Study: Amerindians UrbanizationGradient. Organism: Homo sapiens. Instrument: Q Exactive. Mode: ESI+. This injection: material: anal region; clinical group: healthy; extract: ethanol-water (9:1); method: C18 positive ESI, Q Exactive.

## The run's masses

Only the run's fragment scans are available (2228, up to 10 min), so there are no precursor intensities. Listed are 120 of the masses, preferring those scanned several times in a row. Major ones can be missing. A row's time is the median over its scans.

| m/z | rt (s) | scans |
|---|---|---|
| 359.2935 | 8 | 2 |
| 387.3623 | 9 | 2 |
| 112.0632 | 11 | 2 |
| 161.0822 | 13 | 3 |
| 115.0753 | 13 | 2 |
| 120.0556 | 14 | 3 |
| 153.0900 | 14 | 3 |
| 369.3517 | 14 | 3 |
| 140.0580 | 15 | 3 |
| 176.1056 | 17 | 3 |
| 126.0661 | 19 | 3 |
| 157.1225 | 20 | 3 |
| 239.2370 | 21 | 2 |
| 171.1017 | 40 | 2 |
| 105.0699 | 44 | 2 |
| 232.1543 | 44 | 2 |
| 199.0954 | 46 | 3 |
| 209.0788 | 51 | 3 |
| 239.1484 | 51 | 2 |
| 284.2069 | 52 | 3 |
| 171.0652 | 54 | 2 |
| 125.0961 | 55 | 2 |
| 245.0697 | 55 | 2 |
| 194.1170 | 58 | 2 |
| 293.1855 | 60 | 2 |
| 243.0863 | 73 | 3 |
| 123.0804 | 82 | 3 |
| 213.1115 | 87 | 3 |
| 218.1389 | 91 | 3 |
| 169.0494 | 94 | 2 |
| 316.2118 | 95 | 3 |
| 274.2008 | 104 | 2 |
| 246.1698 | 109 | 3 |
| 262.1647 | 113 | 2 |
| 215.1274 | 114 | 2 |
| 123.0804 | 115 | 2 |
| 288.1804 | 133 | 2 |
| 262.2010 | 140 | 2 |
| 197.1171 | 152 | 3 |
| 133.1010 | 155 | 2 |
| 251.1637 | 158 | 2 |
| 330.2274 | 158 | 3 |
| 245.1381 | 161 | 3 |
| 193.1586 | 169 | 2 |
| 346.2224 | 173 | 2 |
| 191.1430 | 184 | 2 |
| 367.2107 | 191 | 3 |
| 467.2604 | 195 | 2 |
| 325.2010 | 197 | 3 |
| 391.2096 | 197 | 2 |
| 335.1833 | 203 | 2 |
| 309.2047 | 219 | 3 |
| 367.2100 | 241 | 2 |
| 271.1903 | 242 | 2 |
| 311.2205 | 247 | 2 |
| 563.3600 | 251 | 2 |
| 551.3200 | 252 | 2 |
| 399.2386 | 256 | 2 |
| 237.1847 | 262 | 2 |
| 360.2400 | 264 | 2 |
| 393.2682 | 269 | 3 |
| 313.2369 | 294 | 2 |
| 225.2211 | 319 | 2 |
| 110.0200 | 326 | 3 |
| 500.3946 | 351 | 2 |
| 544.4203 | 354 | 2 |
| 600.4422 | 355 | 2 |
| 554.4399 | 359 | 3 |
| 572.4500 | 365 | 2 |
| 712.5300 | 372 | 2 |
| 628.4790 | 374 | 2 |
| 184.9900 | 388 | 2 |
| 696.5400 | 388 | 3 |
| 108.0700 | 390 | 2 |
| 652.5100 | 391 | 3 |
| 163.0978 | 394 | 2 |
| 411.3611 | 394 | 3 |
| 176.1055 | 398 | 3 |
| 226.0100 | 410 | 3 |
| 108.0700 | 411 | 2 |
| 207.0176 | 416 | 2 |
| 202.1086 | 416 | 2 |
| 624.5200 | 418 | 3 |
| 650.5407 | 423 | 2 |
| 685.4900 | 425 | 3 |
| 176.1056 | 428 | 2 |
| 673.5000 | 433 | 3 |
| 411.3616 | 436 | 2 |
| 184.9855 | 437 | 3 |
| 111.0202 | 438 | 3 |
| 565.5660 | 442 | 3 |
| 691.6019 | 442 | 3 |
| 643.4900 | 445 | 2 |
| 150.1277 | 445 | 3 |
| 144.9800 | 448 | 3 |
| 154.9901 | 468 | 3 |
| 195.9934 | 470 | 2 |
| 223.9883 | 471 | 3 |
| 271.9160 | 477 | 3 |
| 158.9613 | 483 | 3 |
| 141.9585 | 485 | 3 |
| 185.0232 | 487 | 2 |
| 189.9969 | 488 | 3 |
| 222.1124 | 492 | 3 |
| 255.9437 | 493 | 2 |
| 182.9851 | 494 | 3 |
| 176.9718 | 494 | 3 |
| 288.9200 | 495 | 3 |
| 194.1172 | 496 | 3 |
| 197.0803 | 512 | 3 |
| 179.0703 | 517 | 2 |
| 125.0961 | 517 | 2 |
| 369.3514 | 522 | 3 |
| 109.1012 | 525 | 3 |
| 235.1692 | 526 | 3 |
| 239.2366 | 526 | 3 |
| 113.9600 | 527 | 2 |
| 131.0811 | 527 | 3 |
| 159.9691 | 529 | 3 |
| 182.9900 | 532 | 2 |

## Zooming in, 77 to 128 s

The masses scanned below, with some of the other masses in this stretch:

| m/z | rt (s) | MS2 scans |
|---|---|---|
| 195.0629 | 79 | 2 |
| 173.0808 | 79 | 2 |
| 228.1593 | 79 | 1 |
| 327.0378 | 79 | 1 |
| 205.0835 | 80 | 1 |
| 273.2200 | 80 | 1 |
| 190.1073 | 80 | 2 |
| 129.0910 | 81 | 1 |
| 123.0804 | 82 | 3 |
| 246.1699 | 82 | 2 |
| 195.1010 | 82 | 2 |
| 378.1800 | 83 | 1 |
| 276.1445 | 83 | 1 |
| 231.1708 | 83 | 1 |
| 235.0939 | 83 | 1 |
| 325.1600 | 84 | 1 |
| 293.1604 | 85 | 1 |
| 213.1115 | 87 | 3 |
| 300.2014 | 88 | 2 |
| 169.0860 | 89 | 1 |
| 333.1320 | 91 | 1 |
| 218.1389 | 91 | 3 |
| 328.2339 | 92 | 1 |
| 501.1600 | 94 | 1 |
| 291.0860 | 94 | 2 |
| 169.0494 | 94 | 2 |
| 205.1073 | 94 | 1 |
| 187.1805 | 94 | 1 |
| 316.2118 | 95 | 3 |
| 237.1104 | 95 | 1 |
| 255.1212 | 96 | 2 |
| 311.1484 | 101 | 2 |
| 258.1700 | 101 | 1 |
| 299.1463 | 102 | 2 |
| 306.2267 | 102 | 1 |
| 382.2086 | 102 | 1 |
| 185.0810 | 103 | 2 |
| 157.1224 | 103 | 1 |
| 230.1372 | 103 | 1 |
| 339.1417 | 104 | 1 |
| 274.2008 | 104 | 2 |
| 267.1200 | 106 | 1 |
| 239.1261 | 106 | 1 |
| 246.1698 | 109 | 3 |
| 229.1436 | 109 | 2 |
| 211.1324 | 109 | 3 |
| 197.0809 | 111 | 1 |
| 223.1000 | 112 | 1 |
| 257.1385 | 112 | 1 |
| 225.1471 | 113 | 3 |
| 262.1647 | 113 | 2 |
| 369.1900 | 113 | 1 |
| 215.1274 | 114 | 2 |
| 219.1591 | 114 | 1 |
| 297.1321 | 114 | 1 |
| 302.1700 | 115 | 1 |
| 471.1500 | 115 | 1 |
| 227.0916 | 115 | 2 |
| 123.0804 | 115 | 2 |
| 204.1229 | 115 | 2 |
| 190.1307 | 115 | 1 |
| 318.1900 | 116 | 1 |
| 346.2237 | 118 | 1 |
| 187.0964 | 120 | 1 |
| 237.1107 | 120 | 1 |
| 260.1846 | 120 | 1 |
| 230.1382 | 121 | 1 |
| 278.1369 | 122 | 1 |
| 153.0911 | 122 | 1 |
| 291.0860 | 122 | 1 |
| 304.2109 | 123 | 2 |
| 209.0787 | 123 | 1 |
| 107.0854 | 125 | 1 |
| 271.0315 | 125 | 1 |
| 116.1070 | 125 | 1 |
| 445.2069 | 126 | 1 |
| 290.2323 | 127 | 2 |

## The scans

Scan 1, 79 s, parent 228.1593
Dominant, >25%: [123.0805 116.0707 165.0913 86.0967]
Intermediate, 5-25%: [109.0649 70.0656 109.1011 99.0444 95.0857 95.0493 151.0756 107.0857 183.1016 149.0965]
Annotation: Ion formula C12H22NO3+; adduct and structure open.
Fragment ions:
- 95.0493 = C6H7O+
- 95.0857 = C7H11+
- 99.0444 = C5H7O2+
- 107.0857 = C8H11+
- 109.0649 = C7H9O+
- 109.1011 = C8H13+
- 149.0965 = C10H13O+
- 151.0756 = C9H11O2+
- 165.0913 = C10H13O2+
- 183.1016 = C10H15O3+ loss of C2H7N

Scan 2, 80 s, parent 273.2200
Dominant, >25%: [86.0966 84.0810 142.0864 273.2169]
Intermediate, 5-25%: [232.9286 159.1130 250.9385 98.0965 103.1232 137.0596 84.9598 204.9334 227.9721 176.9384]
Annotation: Formula: undetermined. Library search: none.

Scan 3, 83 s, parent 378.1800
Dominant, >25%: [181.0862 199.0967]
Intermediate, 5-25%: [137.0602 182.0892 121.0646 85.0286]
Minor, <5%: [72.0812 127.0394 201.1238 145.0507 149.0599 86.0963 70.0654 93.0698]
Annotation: Small ions: 85.0286 C4H5O2+. Formula: undetermined. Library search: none.

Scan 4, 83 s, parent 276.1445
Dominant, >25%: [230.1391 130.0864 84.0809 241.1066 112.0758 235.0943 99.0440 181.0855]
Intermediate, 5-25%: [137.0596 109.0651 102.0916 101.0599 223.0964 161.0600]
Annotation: Ion formula C12H22NO6+; adduct and structure open.
Fragment ions:
- 84.0809 = C5H10N+
- 99.0440 = C5H7O2+
- 101.0599 = C5H9O2+
- 102.0916 = C5H12NO+
- 109.0651 = C7H9O+
- 112.0758 = C6H10NO+
- 130.0864 = C6H12NO2+
- 137.0596 = C8H9O2+
- 161.0600 = C10H9O2+
- 181.0855 = C10H13O3+
- 223.0964 = C12H15O4+ loss of 2 H2O + NH3
- 230.1391 = C11H20NO4+ loss of CH2O2
- 241.1066 = C12H17O5+ loss of H2O + NH3

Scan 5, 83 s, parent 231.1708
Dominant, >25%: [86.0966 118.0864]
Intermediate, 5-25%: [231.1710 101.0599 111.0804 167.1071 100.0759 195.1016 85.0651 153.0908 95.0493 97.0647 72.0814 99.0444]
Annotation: Likely formula C11H22N2O3 ([M+H]+, ion C11H23N2O3+). Likely class: Carboxylic acids and derivatives.
Fragment ions:
- 72.0814 = C4H10N+
- 85.0651 = C5H9O+
- 86.0966 = C5H12N+
- 95.0493 = C6H7O+
- 97.0647 = C6H9O+
- 99.0444 = C5H7O2+
- 100.0759 = C5H10NO+
- 101.0599 = C5H9O2+
- 111.0804 = C7H11O+
- 118.0864 = C5H12NO2+
- 153.0908 = C9H13O2+
- 167.1071 = C10H15O2+
- 231.1710 = C11H23N2O3+ (precursor)

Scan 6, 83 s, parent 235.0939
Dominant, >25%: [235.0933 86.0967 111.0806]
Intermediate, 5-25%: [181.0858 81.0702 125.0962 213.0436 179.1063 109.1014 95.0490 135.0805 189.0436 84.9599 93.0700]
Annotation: Small ions: 135.0805 C9H11O+, 111.0806 C7H11O+, 109.1014 C8H13+, 93.0700 C7H9+, 86.0967 C5H12N+, 81.0702 C6H9+. Often a marker: 86.0967 (leucine or isoleucine immonium); isomers are possible. Formula: undetermined. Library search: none.

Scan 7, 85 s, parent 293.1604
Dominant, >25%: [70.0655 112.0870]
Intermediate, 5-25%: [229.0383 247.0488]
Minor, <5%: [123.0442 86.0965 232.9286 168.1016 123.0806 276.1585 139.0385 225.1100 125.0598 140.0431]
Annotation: Best ion formula, uncertain: C14H21N4O3+. This ion alone may not settle the call.
Fragment ions:
- 70.0655 = C4H8N+
- 86.0965 = C5H12N+
- 112.0870 = C5H10N3+
- 123.0442 = C7H7O2+

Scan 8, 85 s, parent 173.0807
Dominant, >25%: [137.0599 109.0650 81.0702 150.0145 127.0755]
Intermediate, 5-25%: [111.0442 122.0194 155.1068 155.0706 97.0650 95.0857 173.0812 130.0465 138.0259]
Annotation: Ion formula C8H13O4+; adduct and structure open.
Fragment ions:
- 81.0702 = C6H9+ loss of C2H4O4
- 95.0857 = C7H11+ loss of CH2O4
- 97.0650 = C6H9O+ loss of C2H4O3
- 109.0650 = C7H9O+ loss of CH2O2 + H2O
- 111.0442 = C6H7O2+ loss of C2H6O2
- 127.0755 = C7H11O2+ loss of CH2O2
- 137.0599 = C8H9O2+ loss of 2 H2O
- 155.0706 = C8H11O3+ loss of H2O
- 173.0812 = C8H13O4+ (precursor)

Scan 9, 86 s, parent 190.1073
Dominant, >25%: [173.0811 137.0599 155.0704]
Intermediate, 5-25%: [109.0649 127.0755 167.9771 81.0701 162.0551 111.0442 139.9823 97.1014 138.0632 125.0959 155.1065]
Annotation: Ion formula C8H16NO4+; adduct and structure open.
Fragment ions:
- 81.0701 = C6H9+
- 97.1014 = C7H13+ loss of CH3NO4
- 109.0649 = C7H9O+
- 111.0442 = C6H7O2+
- 127.0755 = C7H11O2+ loss of CH5NO2
- 137.0599 = C8H9O2+ loss of 2 H2O + NH3
- 155.0704 = C8H11O3+ loss of H2O + NH3
- 173.0811 = C8H13O4+ loss of NH3

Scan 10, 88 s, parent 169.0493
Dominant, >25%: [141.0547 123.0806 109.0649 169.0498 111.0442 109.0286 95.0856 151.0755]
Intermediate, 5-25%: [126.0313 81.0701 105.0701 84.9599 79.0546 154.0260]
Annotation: Likely formula C8H8O4 ([M+H]+, ion C8H9O4+).
Fragment ions:
- 79.0546 = C6H7+ loss of C2H2O4
- 81.0701 = C6H9+ loss of C2O4
- 109.0286 = C6H5O2+ loss of C2H4O2
- 111.0442 = C6H7O2+ loss of C2H2O2
- 126.0313 = C6H6O3+•
- 141.0547 = C7H9O3+ loss of CO
- 169.0498 = C8H9O4+ (precursor)
Candidates for C8H8O4 [M+H]+, with the chance of each:
- 2,6-Dimethoxyquinone, COC1=CC(=O)C=C(OC)C1=O: 18%
- 2,5-Dimethoxy-1,4-benzoquinone, COC1=CC(=O)C(OC)=CC1=O: 14%
- 4,5-dimethoxycyclohexa-3,5-diene-1,2-dione, COC1=CC(=O)C(=O)C=C1OC: 5%
- 3,5-dimethoxycyclohexa-3,5-diene-1,2-dione, COC1=CC(=O)C(=O)C(OC)=C1: 4%
- other: 59%

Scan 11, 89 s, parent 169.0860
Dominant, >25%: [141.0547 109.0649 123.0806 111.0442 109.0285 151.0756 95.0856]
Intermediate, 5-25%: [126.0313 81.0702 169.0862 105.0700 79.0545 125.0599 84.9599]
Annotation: Ion formula C9H13O3+; adduct and structure open.
Fragment ions:
- 79.0545 = C6H7+ loss of C3H6O3
- 81.0702 = C6H9+ loss of C3H4O3
- 95.0856 = C7H11+ loss of C2H2O3
- 105.0700 = C8H9+ loss of CH2O2 + H2O
- 109.0285 = C6H5O2+ loss of C3H8O
- 109.0649 = C7H9O+ loss of C2H4O2
- 111.0442 = C6H7O2+ loss of C3H6O
- 125.0599 = C7H9O2+ loss of C2H4O
- 126.0313 = C6H6O3+•
- 141.0547 = C7H9O3+ loss of C2H4
- 151.0756 = C9H11O2+ loss of H2O
- 169.0862 = C9H13O3+ (precursor)

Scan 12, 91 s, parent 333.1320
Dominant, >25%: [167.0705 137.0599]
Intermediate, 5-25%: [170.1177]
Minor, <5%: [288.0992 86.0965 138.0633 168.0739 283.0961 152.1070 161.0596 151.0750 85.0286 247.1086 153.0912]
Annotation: Ion formula C18H21O6+; adduct and structure open.
Fragment ions:
- 137.0599 = C8H9O2+
- 167.0705 = C9H11O3+

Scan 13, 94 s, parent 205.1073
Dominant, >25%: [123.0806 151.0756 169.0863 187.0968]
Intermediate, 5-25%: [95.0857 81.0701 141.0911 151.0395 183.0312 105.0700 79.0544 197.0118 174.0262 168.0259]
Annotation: Likely formula C9H16O5 ([M+H]+, ion C9H17O5+).
Fragment ions:
- 79.0544 = C6H7+
- 81.0701 = C6H9+
- 95.0857 = C7H11+
- 105.0700 = C8H9+
- 141.0911 = C8H13O2+ loss of CH2O2 + H2O
- 151.0756 = C9H11O2+ loss of 3 H2O
- 169.0863 = C9H13O3+ loss of 2 H2O
- 187.0968 = C9H15O4+ loss of H2O

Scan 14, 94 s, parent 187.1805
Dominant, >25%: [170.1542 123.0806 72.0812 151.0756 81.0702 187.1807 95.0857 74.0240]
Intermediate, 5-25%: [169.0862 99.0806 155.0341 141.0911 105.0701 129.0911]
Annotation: Likely formula C10H22N2O ([M+H]+, ion C10H23N2O+).
Fragment ions:
- 72.0812 = C4H10N+
- 81.0702 = C6H9+
- 95.0857 = C7H11+
- 99.0806 = C6H11O+ loss of C4H12N2
- 170.1542 = C10H20NO+ loss of NH3
- 187.1807 = C10H23N2O+ (precursor)

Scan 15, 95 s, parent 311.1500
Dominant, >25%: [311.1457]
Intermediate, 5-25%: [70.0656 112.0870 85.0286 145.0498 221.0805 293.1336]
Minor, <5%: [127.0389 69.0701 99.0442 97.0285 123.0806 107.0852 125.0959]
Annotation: Small ions: 112.0870 C5H10N3+, 107.0852 C8H11+, 99.0442 C5H7O2+, 97.0285 C5H5O2+, 85.0286 C4H5O2+, 70.0656 C4H8N+, 69.0701 C5H9+. Often a marker: 70.0656 (proline immonium); isomers are possible. Formula: undetermined. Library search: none.

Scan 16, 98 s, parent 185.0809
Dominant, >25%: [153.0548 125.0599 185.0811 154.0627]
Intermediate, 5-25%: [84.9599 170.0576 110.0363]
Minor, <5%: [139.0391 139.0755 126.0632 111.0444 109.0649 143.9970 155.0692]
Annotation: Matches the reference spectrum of 3,4,5-Trimethoxyphenol. Formula C9H12O4, ion [M+H]+, structure COc1cc(O)cc(OC)c1OC. Class: Benzenoids / Phenols.
Fragment ions:
- 111.0444 = C6H7O2+ loss of C3H6O2
- 125.0599 = C7H9O2+ loss of C2H4O2
- 139.0391 = C7H7O3+ loss of C2H6O
- 153.0548 = C8H9O3+ loss of CH4O
- 154.0627 = C8H10O3+•
- 185.0811 = C9H13O4+ (precursor)

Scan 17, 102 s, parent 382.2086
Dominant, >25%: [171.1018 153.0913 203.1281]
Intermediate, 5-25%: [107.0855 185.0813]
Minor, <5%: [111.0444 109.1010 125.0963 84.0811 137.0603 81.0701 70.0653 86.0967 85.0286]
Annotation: Likely formula C16H28O9 ([M+NH4]+, ion C16H32NO9+).
Fragment ions:
- 107.0855 = C8H11+
- 153.0913 = C9H13O2+
- 171.1018 = C9H15O3+
- 185.0813 = C9H13O4+
- 203.1281 = C10H19O4+

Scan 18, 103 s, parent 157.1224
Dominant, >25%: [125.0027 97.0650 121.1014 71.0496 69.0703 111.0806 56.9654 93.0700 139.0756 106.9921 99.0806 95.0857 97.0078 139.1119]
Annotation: Likely formula C9H16O2 ([M+H]+, ion C9H17O2+).
Fragment ions:
- 69.0703 = C5H9+ loss of C4H8O2
- 71.0496 = C4H7O+ loss of C5H10O
- 93.0700 = C7H9+
- 95.0857 = C7H11+ loss of C2H6O2
- 97.0650 = C6H9O+ loss of C3H8O
- 99.0806 = C6H11O+ loss of C3H6O
- 111.0806 = C7H11O+ loss of C2H6O
- 139.1119 = C9H15O+ loss of H2O

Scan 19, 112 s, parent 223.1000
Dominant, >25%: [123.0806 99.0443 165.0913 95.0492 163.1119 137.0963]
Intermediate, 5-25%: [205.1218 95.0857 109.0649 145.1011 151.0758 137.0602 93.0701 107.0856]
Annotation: Small ions: 145.1011 C11H13+, 107.0856 C8H11+, 95.0857 C7H11+, 93.0701 C7H9+. Formula: undetermined. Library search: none.

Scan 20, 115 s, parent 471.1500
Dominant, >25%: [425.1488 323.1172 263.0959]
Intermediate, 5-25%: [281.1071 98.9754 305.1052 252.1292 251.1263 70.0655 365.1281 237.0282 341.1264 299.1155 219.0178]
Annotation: Small ions: 70.0655 C4H8N+. Formula: undetermined. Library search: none.

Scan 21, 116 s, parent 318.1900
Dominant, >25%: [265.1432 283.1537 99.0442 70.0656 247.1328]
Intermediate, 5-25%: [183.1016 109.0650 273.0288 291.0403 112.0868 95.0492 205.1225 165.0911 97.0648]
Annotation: Ion formula C15H28NO6+; adduct and structure open.
Fragment ions:
- 95.0492 = C6H7O+
- 97.0648 = C6H9O+
- 99.0442 = C5H7O2+
- 109.0650 = C7H9O+
- 165.0911 = C10H13O2+
- 183.1016 = C10H15O3+
- 205.1225 = C13H17O2+
- 247.1328 = C15H19O3+
- 265.1432 = C15H21O4+ loss of 2 H2O + NH3
- 283.1537 = C15H23O5+ loss of H2O + NH3

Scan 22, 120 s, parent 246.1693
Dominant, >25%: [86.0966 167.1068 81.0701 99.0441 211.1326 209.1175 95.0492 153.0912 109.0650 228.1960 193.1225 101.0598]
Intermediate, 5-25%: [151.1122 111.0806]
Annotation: Ion formula C12H24NO4+; adduct and structure open.
Fragment ions:
- 81.0701 = C6H9+
- 95.0492 = C6H7O+
- 99.0441 = C5H7O2+
- 101.0598 = C5H9O2+
- 109.0650 = C7H9O+
- 111.0806 = C7H11O+
- 151.1122 = C10H15O+
- 153.0912 = C9H13O2+
- 167.1068 = C10H15O2+
- 193.1225 = C12H17O2+ loss of 2 H2O + NH3
- 211.1326 = C12H19O3+ loss of H2O + NH3

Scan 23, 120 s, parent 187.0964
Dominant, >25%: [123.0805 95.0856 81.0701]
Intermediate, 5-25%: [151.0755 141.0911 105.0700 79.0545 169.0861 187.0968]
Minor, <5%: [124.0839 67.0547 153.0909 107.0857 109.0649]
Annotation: Ion formula C9H15O4+; adduct and structure open.
Fragment ions:
- 79.0545 = C6H7+
- 81.0701 = C6H9+
- 95.0856 = C7H11+ loss of C2H4O4
- 105.0700 = C8H9+
- 141.0911 = C8H13O2+ loss of CH2O2
- 151.0755 = C9H11O2+ loss of 2 H2O
- 169.0861 = C9H13O3+ loss of H2O
- 187.0968 = C9H15O4+ (precursor)

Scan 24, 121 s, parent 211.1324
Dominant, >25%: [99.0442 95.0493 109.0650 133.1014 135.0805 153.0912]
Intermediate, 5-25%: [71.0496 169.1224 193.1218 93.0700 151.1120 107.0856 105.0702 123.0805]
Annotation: Ion formula C12H19O3+; adduct and structure open.
Fragment ions:
- 71.0496 = C4H7O+
- 93.0700 = C7H9+
- 95.0493 = C6H7O+
- 99.0442 = C5H7O2+
- 105.0702 = C8H9+
- 107.0856 = C8H11+
- 109.0650 = C7H9O+
- 135.0805 = C9H11O+ loss of C3H8O2
- 151.1120 = C10H15O+ loss of C2H4O2
- 153.0912 = C9H13O2+ loss of C3H6O
- 169.1224 = C10H17O2+ loss of C2H2O
- 193.1218 = C12H17O2+ loss of H2O

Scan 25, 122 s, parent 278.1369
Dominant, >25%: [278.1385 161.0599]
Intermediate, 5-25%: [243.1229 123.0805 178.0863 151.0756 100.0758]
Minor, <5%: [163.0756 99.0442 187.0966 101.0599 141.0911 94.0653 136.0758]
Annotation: Best ion formula, uncertain: C15H20NO4+. A better scan would help confirm this.
Fragment ions:
- 94.0653 = C6H8N+
- 99.0442 = C5H7O2+
- 100.0758 = C5H10NO+
- 101.0599 = C5H9O2+
- 136.0758 = C8H10NO+
- 141.0911 = C8H13O2+
- 151.0756 = C9H11O2+
- 161.0599 = C10H9O2+
- 163.0756 = C10H11O2+
- 178.0863 = C10H12NO2+
- 187.0966 = C9H15O4+ loss of C6H5N
- 278.1385 = C15H20NO4+ (precursor)

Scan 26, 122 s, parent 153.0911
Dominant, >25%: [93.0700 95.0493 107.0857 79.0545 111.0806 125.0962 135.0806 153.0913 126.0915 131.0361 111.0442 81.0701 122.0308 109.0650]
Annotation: Ion formula C9H13O2+; adduct and structure open.
Fragment ions:
- 79.0545 = C6H7+ loss of C3H6O2
- 81.0701 = C6H9+ loss of C3H4O2
- 93.0700 = C7H9+ loss of C2H4O2
- 95.0493 = C6H7O+ loss of C3H6O
- 107.0857 = C8H11+ loss of CH2O2
- 109.0650 = C7H9O+ loss of C2H4O
- 111.0442 = C6H7O2+ loss of C3H6
- 111.0806 = C7H11O+ loss of C2H2O
- 135.0806 = C9H11O+ loss of H2O
- 153.0913 = C9H13O2+ (precursor)

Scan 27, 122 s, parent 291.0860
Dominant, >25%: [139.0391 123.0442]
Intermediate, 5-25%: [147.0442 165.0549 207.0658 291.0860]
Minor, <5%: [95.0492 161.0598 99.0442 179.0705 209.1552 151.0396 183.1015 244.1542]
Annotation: [M+H]+, C15H14O6, Oc1cc(O)c2c(c1)OC(c1ccc(O)c(O)c1)C(O)C2, epicatechin [level 2] Could also be 3`,4,4`,5,7-Pentahydroxyflavan (Oc1cc(O)c2c(c1)OC(c1ccc(O)c(O)c1)CC2O).
Fragment ions:
- 95.0492 = C6H7O+
- 123.0442 = C7H7O2+
- 139.0391 = C7H7O3+
- 147.0442 = C9H7O2+
- 151.0396 = C8H7O3+
- 161.0598 = C10H9O2+
- 165.0549 = C9H9O3+
- 179.0705 = C10H11O3+
- 207.0658 = C11H11O4+ loss of C4H4O2
- 291.0860 = C15H15O6+ (precursor)

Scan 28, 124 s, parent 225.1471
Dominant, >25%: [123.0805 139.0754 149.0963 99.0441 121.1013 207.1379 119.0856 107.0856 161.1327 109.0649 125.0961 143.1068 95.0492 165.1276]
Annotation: Ion formula C13H21O3+; adduct and structure open.
Fragment ions:
- 95.0492 = C6H7O+
- 99.0441 = C5H7O2+
- 107.0856 = C8H11+
- 109.0649 = C7H9O+
- 119.0856 = C9H11+
- 139.0754 = C8H11O2+ loss of C5H10O
- 143.1068 = C8H15O2+ loss of C5H6O
- 149.0963 = C10H13O+ loss of C3H8O2
- 161.1327 = C12H17+ loss of CH2O2 + H2O
- 165.1276 = C11H17O+ loss of C2H4O2
- 207.1379 = C13H19O2+ loss of H2O

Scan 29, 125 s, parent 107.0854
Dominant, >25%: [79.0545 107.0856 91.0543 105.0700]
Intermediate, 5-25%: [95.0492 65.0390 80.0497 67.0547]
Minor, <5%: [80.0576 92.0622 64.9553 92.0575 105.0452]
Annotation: Ion formula C8H11+; adduct and structure open.
Fragment ions:
- 65.0390 = C5H5+ loss of C3H6
- 67.0547 = C5H7+ loss of C3H4
- 79.0545 = C6H7+ loss of C2H4
- 91.0543 = C7H7+ loss of CH4
- 107.0856 = C8H11+ (precursor)

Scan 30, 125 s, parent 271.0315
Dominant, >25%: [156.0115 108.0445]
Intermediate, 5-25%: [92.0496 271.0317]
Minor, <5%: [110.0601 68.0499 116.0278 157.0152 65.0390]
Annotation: C9H10N4O2S2, seen as [M+H]+. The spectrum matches sulfamethizole, Cc1nnc(NS(=O)(=O)c2ccc(N)cc2)s1 (MSI level 2).
Fragment ions:
- 92.0496 = C6H6N+ from *c1ccc(N)cc1
- 108.0445 = C6H6NO+
- 110.0601 = C6H8NO+
- 116.0278 = C3H6N3S+
- 156.0115 = C6H6NO2S+ from *S(=O)(=O)c1ccc(N)cc1
- 271.0317 = C9H11N4O2S2+ (precursor)

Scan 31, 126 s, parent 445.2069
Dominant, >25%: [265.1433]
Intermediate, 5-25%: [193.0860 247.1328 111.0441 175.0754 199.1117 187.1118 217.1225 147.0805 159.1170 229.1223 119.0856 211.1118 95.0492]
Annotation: Level 2: C21H32O10 | [M+H]+ | CC(C=CC1(O)C2(C)COC1(C)CC(OC1OC(CO)C(O)C(O)C1O)C2)=CC(=O)O Stereochemistry is not determined. Belongs to Lipids and lipid-like molecules > Prenol lipids.
Fragment ions:
- 95.0492 = C6H7O+
- 111.0441 = C6H7O2+
- 119.0856 = C9H11+
- 147.0805 = C10H11O+
- 159.1170 = C12H15+
- 175.0754 = C11H11O2+
- 187.1118 = C13H15O+
- 193.0860 = C11H13O3+
- 199.1117 = C14H15O+
- 211.1118 = C15H15O+
- 217.1225 = C14H17O2+
- 229.1223 = C15H17O2+
- 247.1328 = C15H19O3+
- 265.1433 = C15H21O4+

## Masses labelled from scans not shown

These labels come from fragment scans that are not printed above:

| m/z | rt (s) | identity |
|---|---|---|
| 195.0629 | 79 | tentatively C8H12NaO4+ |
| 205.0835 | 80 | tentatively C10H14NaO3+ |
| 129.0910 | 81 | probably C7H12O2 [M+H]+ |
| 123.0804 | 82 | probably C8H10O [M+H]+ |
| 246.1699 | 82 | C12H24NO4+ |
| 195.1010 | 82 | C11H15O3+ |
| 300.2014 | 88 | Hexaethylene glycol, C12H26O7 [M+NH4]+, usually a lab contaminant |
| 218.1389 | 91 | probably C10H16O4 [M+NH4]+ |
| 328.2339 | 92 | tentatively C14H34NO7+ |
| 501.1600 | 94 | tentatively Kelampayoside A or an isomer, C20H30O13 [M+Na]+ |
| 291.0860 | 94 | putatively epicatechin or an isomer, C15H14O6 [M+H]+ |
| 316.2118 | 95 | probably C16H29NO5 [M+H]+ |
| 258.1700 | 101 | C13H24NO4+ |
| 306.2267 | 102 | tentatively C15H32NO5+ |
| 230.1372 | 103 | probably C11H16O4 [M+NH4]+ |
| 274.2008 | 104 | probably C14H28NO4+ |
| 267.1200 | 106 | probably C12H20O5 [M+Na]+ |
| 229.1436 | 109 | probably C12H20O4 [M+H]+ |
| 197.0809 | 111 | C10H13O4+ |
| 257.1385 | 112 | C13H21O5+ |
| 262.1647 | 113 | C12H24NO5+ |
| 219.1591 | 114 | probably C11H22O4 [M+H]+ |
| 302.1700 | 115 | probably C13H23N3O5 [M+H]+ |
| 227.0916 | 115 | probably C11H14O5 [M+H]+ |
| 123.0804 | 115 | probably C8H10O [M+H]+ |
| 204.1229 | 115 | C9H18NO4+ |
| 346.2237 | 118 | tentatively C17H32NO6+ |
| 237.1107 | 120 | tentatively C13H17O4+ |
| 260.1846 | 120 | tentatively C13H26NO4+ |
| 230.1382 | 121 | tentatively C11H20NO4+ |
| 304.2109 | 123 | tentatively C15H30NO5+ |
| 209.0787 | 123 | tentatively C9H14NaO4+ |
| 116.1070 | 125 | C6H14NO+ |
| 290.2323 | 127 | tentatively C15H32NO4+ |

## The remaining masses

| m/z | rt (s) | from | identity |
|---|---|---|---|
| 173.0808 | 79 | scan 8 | C8H13O4+ |
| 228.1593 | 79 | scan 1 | C12H22NO3+ |
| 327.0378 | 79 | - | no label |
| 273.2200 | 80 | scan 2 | no label |
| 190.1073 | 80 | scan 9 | C8H16NO4+ |
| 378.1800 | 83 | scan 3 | no label |
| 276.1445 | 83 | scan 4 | C12H22NO6+ |
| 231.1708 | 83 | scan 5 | probably C11H22N2O3 [M+H]+ |
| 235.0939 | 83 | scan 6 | no label |
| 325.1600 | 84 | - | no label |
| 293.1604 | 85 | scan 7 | tentatively C14H21N4O3+ |
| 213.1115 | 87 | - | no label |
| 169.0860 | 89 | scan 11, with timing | probably [M+H-2H2O]+ of the molecule that gives 205.1073 (C9H16O5) |
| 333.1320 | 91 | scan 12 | C18H21O6+ |
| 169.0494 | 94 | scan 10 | probably C8H8O4 [M+H]+ |
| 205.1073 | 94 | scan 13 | probably C9H16O5 [M+H]+ |
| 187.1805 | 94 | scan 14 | probably C10H22N2O [M+H]+ |
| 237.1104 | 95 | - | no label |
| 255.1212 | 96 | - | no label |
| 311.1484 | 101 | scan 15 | no label |
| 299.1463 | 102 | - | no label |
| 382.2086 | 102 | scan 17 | probably C16H28O9 [M+NH4]+ |
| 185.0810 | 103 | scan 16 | putatively 3,4,5-Trimethoxyphenol, C9H12O4 [M+H]+ |
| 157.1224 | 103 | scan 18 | probably C9H16O2 [M+H]+ |
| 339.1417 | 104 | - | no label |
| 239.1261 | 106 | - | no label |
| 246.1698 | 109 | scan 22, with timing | probably [M+NH4]+ of the molecule that gives 229.1436 (C12H20O4) |
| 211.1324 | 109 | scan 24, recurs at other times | C12H19O3+ (perhaps background, or a peak's tail) |
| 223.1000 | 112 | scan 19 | no label |
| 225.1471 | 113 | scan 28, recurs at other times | C13H21O3+ (perhaps background, or a peak's tail) |
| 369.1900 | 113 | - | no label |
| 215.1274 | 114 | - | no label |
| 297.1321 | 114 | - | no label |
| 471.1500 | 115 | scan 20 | no label |
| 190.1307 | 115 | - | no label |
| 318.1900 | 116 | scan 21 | C15H28NO6+ |
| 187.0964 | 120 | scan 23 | C9H15O4+ |
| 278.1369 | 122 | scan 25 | tentatively C15H20NO4+ |
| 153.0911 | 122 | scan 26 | C9H13O2+ |
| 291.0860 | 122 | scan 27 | putatively epicatechin or an isomer, C15H14O6 [M+H]+ |
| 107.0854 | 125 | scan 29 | C8H11+ |
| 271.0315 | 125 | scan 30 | putatively sulfamethizole, C9H10N4O2S2 [M+H]+, often an added standard |
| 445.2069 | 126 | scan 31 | putatively CC(C=CC1(O)C2(C)COC1(C)CC(OC1OC(CO)C(O)C(O)C1O)C2)=CC(=O)O or an isomer, C21H32O10 [M+H]+ |

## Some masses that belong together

- At 94 s, 2 masses probably come from one molecule, C9H16O5: 205.1073 [M+H]+ and 169.0860 [M+H-2H2O]+.
- At 109 s, 2 masses probably come from one molecule, C12H20O4: 229.1436 [M+H]+ and 246.1698 [M+NH4]+.